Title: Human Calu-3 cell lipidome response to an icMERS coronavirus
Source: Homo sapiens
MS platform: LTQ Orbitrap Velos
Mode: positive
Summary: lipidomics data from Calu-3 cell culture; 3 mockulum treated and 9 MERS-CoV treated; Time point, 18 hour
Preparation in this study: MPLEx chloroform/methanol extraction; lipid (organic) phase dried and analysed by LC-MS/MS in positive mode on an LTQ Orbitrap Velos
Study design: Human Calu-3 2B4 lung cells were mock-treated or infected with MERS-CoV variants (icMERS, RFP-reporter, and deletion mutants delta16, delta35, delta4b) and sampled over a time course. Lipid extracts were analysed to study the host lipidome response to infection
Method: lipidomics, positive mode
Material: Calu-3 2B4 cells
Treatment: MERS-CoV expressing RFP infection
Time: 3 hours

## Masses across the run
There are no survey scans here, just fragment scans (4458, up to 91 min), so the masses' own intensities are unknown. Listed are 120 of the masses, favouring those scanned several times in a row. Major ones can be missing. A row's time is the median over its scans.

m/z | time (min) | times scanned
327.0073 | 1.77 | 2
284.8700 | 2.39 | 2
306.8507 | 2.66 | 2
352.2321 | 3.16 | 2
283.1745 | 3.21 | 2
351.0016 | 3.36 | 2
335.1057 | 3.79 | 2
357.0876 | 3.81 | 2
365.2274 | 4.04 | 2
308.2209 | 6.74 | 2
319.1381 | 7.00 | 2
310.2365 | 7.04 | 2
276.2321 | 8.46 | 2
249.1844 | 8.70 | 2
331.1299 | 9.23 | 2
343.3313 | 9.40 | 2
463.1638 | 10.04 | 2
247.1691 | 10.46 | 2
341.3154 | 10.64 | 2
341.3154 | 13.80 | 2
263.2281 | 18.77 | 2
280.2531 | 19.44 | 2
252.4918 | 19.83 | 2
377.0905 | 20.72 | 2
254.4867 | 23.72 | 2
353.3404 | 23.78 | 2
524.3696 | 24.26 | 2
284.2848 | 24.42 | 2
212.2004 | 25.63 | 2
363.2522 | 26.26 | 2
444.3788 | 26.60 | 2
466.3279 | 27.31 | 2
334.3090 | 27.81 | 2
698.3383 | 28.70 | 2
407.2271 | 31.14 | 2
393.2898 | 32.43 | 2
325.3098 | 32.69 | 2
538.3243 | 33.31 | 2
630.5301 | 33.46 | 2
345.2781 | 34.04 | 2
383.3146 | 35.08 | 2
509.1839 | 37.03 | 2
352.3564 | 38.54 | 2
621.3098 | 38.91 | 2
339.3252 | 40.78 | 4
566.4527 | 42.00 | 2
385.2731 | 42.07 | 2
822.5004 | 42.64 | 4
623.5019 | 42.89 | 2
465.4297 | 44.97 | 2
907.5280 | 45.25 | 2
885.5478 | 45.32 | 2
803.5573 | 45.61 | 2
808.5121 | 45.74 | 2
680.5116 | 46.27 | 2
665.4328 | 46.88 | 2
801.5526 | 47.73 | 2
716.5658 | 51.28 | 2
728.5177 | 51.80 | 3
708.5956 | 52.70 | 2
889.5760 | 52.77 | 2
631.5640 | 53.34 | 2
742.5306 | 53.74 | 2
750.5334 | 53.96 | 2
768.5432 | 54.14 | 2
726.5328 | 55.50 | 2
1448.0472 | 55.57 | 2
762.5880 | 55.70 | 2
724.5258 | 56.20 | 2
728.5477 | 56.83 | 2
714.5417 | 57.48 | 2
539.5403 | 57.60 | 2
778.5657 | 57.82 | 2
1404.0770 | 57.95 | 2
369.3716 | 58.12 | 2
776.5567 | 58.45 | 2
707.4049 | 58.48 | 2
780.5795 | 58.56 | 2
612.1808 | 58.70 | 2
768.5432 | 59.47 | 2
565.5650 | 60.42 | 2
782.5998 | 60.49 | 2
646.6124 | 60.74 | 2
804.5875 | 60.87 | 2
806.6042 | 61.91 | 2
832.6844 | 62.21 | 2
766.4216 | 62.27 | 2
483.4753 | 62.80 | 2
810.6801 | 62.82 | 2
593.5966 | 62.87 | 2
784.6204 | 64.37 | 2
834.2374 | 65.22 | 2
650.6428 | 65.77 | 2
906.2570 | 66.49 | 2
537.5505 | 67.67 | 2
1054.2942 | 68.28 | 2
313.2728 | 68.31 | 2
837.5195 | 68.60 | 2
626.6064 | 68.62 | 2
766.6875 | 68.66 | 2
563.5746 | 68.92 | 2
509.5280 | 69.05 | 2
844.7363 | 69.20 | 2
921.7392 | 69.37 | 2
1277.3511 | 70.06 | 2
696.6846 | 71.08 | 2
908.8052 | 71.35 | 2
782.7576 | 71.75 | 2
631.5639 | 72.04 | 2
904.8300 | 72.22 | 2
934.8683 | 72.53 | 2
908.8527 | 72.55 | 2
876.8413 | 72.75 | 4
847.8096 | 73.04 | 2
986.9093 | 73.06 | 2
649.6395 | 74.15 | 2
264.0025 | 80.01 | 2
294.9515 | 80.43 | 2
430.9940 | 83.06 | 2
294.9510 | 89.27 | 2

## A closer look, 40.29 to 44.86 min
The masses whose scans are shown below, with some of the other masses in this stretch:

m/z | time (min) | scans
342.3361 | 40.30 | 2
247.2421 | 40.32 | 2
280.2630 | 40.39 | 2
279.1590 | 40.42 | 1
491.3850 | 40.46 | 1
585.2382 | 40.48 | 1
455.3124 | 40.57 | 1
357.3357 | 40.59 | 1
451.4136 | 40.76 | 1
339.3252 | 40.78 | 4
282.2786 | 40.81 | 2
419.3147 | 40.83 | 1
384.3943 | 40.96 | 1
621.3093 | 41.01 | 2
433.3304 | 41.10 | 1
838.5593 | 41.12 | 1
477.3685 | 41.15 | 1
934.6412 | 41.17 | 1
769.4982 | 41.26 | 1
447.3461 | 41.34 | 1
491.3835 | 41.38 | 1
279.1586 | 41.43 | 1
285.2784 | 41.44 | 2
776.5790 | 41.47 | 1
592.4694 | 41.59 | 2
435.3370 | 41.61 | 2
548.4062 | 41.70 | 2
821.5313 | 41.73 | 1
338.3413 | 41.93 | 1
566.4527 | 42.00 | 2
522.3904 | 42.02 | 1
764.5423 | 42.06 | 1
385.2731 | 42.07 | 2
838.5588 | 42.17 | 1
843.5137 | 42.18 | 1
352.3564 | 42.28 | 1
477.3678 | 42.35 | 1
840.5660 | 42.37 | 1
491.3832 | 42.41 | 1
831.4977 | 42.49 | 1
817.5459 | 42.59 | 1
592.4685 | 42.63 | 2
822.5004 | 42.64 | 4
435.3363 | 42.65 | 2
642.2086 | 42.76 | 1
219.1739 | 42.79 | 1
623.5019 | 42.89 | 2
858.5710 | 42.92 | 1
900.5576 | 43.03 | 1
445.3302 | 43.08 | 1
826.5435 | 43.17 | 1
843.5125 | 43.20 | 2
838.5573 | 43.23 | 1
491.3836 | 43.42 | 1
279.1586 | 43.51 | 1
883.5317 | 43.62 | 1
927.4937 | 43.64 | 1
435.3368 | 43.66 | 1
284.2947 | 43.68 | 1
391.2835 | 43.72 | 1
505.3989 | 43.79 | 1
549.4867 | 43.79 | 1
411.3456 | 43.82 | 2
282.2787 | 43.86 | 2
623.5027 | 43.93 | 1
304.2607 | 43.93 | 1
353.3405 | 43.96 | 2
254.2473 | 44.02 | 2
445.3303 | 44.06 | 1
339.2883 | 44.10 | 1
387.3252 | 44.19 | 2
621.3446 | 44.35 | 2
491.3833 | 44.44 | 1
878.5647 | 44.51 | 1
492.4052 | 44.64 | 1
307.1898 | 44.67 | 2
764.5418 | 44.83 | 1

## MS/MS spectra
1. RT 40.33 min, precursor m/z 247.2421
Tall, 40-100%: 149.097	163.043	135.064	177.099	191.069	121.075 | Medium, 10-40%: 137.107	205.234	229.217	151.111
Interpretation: No confident match or formula.

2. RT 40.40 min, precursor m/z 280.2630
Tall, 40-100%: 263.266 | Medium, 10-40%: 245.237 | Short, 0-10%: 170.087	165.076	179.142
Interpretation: Composition C18H34NO+; not identified further. A better scan would help confirm this. Much of the strong signal is not assigned to this ion.

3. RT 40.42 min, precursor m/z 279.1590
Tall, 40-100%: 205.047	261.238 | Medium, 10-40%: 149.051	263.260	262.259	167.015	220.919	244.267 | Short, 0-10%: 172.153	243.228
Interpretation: Ion formula probably C16H23O4+. A better scan would help confirm this. Much of the strong signal is not assigned to this ion.

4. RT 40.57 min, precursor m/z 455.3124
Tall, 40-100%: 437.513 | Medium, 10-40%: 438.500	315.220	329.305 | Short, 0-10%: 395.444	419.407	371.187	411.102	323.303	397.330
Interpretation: Ion formula probably C27H44NaO4+. A better scan would help confirm this.

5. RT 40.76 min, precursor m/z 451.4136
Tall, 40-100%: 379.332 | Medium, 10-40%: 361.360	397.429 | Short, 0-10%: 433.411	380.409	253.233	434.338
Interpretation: Composition C29H55O3+; not identified further. A better scan would help confirm this. Much of the strong signal is not assigned to this ion.

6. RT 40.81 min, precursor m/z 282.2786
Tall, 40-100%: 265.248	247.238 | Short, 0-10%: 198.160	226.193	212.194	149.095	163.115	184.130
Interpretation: Composition C18H36NO+; not identified further. Much of the strong signal is not assigned to this ion.

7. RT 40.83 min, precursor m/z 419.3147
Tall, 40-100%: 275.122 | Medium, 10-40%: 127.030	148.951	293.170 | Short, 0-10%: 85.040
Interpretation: Ion formula probably C26H43O4+. A better scan would help confirm this. Much of the strong signal is not assigned to this ion.

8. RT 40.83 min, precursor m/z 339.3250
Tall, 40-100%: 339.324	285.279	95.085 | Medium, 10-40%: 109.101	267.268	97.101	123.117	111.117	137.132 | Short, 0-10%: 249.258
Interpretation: Composition C22H43O2+; not identified further.
Annotated peaks:
339.324 C22H43O2+ precursor
285.279 C18H37O2+ (C4H6 lost)
267.268 C18H35O+ (C4H8O lost)
249.258 C18H33+ (C4H10O2 lost)
137.132 C10H17+
123.117 C9H15+
111.117 C8H15+
109.101 C8H13+
97.101 C7H13+
95.085 C7H11+

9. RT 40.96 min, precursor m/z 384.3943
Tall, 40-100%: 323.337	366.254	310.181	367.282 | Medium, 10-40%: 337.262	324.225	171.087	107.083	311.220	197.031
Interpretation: Low-mass fragments fit 171.087 C6H11N4O2+.

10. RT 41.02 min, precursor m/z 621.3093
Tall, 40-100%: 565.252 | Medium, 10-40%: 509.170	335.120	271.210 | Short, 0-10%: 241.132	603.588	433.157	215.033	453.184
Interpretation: Composition C33H51O7P2+; not identified further. A better scan would help confirm this.

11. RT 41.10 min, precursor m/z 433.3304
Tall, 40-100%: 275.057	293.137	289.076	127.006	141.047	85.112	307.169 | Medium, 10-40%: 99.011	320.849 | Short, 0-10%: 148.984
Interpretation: Ion formula probably C27H45O4+. A better scan would help confirm this. Much of the strong signal is not assigned to this ion.

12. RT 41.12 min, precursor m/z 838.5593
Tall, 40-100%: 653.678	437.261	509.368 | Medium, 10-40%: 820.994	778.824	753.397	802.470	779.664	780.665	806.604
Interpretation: Ion formula probably C46H81NO10P+. A better scan would help confirm this. Much of the strong signal is not assigned to this ion.

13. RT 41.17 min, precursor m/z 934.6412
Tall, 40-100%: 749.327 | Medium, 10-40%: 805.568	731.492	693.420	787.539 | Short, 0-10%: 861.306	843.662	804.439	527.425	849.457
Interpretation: Ion formula probably C56H88NO10+. A better scan would help confirm this. Much of the strong signal is not assigned to this ion.

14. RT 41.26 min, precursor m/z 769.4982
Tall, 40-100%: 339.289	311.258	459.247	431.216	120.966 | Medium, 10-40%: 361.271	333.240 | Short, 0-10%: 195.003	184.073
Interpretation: Ion formula probably C40H75NaO10P+.
Annotated peaks:
459.247 C21H41NaO7P+
431.216 C19H37NaO7P+
361.271 C21H38NaO3+
339.289 C21H39O3+
333.240 C19H34NaO3+
311.258 C19H35O3+
195.003 C3H9NaO6P+

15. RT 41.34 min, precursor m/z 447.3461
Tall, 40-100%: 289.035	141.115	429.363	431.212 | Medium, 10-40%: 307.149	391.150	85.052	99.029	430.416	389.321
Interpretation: Ion formula probably C28H47O4+. A better scan would help confirm this. Much of the strong signal is not assigned to this ion.

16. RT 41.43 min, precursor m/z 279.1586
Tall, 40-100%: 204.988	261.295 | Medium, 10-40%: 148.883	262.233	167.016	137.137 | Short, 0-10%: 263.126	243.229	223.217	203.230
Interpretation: Composition C16H23O4+; not identified further. A better scan would help confirm this. Much of the strong signal is not assigned to this ion.

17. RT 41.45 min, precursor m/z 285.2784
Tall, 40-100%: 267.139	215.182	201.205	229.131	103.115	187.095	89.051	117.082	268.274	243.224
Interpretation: Ion formula probably C18H37O2+. Much of the strong signal is not assigned to this ion.

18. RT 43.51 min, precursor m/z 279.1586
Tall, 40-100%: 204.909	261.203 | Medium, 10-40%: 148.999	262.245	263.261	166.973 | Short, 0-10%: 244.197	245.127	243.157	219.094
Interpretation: Ion formula probably C16H23O4+. A better scan would help confirm this.

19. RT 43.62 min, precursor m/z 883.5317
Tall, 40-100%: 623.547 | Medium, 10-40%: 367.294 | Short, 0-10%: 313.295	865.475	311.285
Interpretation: Composition C47H80O13P+; not identified further. A better scan would help confirm this.

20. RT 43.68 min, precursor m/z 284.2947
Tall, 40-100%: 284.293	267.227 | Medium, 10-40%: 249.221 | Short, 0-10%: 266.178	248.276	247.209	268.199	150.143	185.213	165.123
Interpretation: Ion formula probably C18H38NO+. A better scan would help confirm this.

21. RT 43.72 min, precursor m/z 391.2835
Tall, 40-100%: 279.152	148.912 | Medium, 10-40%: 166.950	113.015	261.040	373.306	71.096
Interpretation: Ion formula probably C24H39O4+. A better scan would help confirm this. Much of the strong signal is not assigned to this ion.

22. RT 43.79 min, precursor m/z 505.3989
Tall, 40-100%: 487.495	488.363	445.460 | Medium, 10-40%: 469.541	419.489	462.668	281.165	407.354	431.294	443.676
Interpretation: Ion formula probably C30H53N2O4+. A better scan would help confirm this.

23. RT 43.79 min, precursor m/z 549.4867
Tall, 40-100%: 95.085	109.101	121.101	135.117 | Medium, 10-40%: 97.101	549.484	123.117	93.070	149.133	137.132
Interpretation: C35H65O4+; most likely C35H66O5 as [M+H-H2O]+. No structure assigned.
Annotated peaks:
549.484 C35H65O4+ precursor
149.133 C11H17+
137.132 C10H17+
135.117 C10H15+
123.117 C9H15+
121.101 C9H13+
109.101 C8H13+
97.101 C7H13+
95.085 C7H11+
93.070 C7H9+

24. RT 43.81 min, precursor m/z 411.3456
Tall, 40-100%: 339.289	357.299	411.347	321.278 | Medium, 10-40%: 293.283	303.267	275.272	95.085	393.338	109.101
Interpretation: Ion formula probably C25H47O4+.
Annotated peaks:
411.347 C25H47O4+ precursor
357.299 C21H41O4+ (C4H6 lost)
339.289 C21H39O3+ (C4H8O lost)
321.278 C21H37O2+ (C4H10O2 lost)
293.283 C20H37O+
275.272 C20H35+
109.101 C8H13+
95.085 C7H11+

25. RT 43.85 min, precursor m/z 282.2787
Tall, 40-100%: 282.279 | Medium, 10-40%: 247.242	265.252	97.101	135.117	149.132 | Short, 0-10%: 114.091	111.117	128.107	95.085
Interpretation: A weak lead: FA 18:1 amide, C18H35NO, [M+H]+.
Annotated peaks:
282.279 C18H36NO+ precursor
265.252 C18H33O+ (NH3 lost)
247.242 C18H31+ (H2O + NH3 lost)
149.132 C11H17+
135.117 C10H15+
128.107 C7H14NO+
114.091 C6H12NO+
111.117 C8H15+
97.101 C7H13+
95.085 C7H11+

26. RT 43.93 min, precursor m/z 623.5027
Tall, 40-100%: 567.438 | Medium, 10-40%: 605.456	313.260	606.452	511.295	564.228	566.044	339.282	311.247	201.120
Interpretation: Ion formula probably C41H67O4+.

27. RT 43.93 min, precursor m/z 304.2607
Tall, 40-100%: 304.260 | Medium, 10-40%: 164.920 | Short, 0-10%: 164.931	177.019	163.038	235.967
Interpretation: Composition C18H35NNaO+; not identified further. Another ion of the same compound would help confirm this.

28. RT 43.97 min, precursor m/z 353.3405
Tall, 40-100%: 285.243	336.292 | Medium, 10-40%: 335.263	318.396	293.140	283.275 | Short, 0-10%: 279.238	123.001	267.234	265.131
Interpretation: Ion formula probably C23H45O2+. A better scan would help confirm this. Much of the strong signal is not assigned to this ion.

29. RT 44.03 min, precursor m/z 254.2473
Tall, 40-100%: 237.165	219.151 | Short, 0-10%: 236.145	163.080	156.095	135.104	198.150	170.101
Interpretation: Composition C16H32NO+; not identified further. A better scan would help confirm this. Much of the strong signal is not assigned to this ion.

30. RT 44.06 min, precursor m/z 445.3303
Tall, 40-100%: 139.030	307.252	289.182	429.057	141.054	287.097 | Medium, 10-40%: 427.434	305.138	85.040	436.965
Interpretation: Ion formula probably C28H45O4+. A better scan would help confirm this. Much of the strong signal is not assigned to this ion.

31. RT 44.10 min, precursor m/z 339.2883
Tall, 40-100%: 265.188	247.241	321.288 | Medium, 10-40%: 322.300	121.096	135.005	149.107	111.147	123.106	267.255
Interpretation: Ion formula probably C21H39O3+.

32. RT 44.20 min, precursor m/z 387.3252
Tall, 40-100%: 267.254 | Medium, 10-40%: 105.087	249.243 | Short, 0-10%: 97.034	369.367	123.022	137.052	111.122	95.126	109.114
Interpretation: Composition C26H43O2+; not identified further. A better scan would help confirm this. Much of the strong signal is not assigned to this ion.

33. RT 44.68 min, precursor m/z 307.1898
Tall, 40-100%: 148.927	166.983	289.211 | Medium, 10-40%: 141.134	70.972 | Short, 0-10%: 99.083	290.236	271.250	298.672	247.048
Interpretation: Composition C18H27O4+; not identified further. A better scan would help confirm this. Much of the strong signal is not assigned to this ion.

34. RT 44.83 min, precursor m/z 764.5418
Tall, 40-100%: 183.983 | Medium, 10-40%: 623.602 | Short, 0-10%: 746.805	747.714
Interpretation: Ion formula probably C40H79NO10P+.

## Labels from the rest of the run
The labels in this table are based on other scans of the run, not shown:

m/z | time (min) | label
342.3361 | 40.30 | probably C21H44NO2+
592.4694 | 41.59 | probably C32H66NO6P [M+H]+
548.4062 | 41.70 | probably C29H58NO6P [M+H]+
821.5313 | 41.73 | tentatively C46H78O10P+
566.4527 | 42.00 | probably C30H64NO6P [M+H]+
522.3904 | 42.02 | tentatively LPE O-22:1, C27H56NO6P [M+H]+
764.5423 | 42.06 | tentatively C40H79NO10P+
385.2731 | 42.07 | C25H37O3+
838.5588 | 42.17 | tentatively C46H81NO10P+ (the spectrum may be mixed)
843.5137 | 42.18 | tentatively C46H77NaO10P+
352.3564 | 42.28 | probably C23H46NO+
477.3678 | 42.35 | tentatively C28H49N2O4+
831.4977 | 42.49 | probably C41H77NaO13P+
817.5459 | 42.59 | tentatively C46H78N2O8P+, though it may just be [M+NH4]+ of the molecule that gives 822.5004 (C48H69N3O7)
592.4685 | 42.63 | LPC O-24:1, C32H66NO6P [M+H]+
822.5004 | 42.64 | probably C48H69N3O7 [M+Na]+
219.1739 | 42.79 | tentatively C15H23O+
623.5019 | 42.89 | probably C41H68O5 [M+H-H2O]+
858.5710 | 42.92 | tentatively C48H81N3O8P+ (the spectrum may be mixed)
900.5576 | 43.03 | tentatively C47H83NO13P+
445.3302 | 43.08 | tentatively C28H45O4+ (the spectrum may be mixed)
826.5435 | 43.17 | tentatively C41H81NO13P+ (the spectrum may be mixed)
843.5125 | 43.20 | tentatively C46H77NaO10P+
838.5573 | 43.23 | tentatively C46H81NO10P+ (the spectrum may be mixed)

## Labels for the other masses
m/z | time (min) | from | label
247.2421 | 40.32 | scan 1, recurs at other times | not assigned (perhaps background, or a peak's tail)
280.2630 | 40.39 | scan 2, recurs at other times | probably C18H34NO+ (the spectrum may be mixed) (perhaps background, or a peak's tail)
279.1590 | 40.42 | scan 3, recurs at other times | tentatively C16H23O4+ (the spectrum may be mixed) (perhaps background, or a peak's tail)
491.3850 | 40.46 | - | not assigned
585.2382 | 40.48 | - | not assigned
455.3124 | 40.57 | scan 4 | tentatively C27H44NaO4+
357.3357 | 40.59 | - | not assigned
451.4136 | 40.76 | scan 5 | probably C29H55O3+ (the spectrum may be mixed)
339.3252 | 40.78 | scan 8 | C22H43O2+
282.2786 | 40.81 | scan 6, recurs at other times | probably C18H36NO+ (the spectrum may be mixed) (perhaps background, or a peak's tail)
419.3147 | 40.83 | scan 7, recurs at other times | tentatively C26H43O4+ (the spectrum may be mixed) (perhaps background, or a peak's tail)
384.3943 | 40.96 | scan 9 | not assigned
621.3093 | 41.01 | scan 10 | probably C33H51O7P2+
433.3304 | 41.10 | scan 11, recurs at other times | tentatively C27H45O4+ (the spectrum may be mixed) (perhaps background, or a peak's tail)
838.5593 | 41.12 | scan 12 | tentatively C46H81NO10P+ (the spectrum may be mixed)
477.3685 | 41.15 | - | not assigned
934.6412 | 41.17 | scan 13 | tentatively C56H88NO10+ (the spectrum may be mixed)
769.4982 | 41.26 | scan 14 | tentatively C40H75NaO10P+
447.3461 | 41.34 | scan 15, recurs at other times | tentatively C28H47O4+ (the spectrum may be mixed) (perhaps background, or a peak's tail)
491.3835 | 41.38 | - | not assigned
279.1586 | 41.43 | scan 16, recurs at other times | probably C16H23O4+ (the spectrum may be mixed) (perhaps background, or a peak's tail)
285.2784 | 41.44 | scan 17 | tentatively C18H37O2+ (the spectrum may be mixed)
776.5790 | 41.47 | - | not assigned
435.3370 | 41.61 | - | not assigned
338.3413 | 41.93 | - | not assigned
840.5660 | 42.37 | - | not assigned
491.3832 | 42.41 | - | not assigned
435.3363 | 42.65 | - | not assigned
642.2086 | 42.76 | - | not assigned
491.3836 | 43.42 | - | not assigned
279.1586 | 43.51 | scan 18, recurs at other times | tentatively C16H23O4+ (perhaps background, or a peak's tail)
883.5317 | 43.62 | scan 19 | probably C47H80O13P+
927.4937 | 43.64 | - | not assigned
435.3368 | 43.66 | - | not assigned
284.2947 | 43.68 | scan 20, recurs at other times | tentatively C18H38NO+ (perhaps background, or a peak's tail)
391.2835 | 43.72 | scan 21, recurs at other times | tentatively C24H39O4+ (the spectrum may be mixed) (perhaps background, or a peak's tail)
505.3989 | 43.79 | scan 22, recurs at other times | tentatively C30H53N2O4+ (perhaps background, or a peak's tail)
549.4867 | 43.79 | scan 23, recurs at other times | probably C35H66O5 [M+H-H2O]+ (perhaps background, or a peak's tail)
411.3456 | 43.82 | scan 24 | tentatively C25H47O4+
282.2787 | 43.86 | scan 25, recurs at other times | tentatively FA 18:1 amide, C18H35NO [M+H]+, usually a lab contaminant (perhaps background, or a peak's tail)
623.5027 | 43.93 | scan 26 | tentatively C41H67O4+
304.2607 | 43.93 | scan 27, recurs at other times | probably C18H35NNaO+ (perhaps background, or a peak's tail)
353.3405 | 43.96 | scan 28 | tentatively C23H45O2+ (the spectrum may be mixed)
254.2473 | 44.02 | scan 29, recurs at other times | probably C16H32NO+ (the spectrum may be mixed) (perhaps background, or a peak's tail)
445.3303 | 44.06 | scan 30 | tentatively C28H45O4+ (the spectrum may be mixed)
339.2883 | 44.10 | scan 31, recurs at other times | tentatively C21H39O3+ (perhaps background, or a peak's tail)
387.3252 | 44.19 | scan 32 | probably C26H43O2+ (the spectrum may be mixed)
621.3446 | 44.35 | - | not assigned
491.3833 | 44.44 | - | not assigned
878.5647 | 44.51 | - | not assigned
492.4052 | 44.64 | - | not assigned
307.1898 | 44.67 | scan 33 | probably C18H27O4+ (the spectrum may be mixed)
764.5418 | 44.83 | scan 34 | tentatively C40H79NO10P+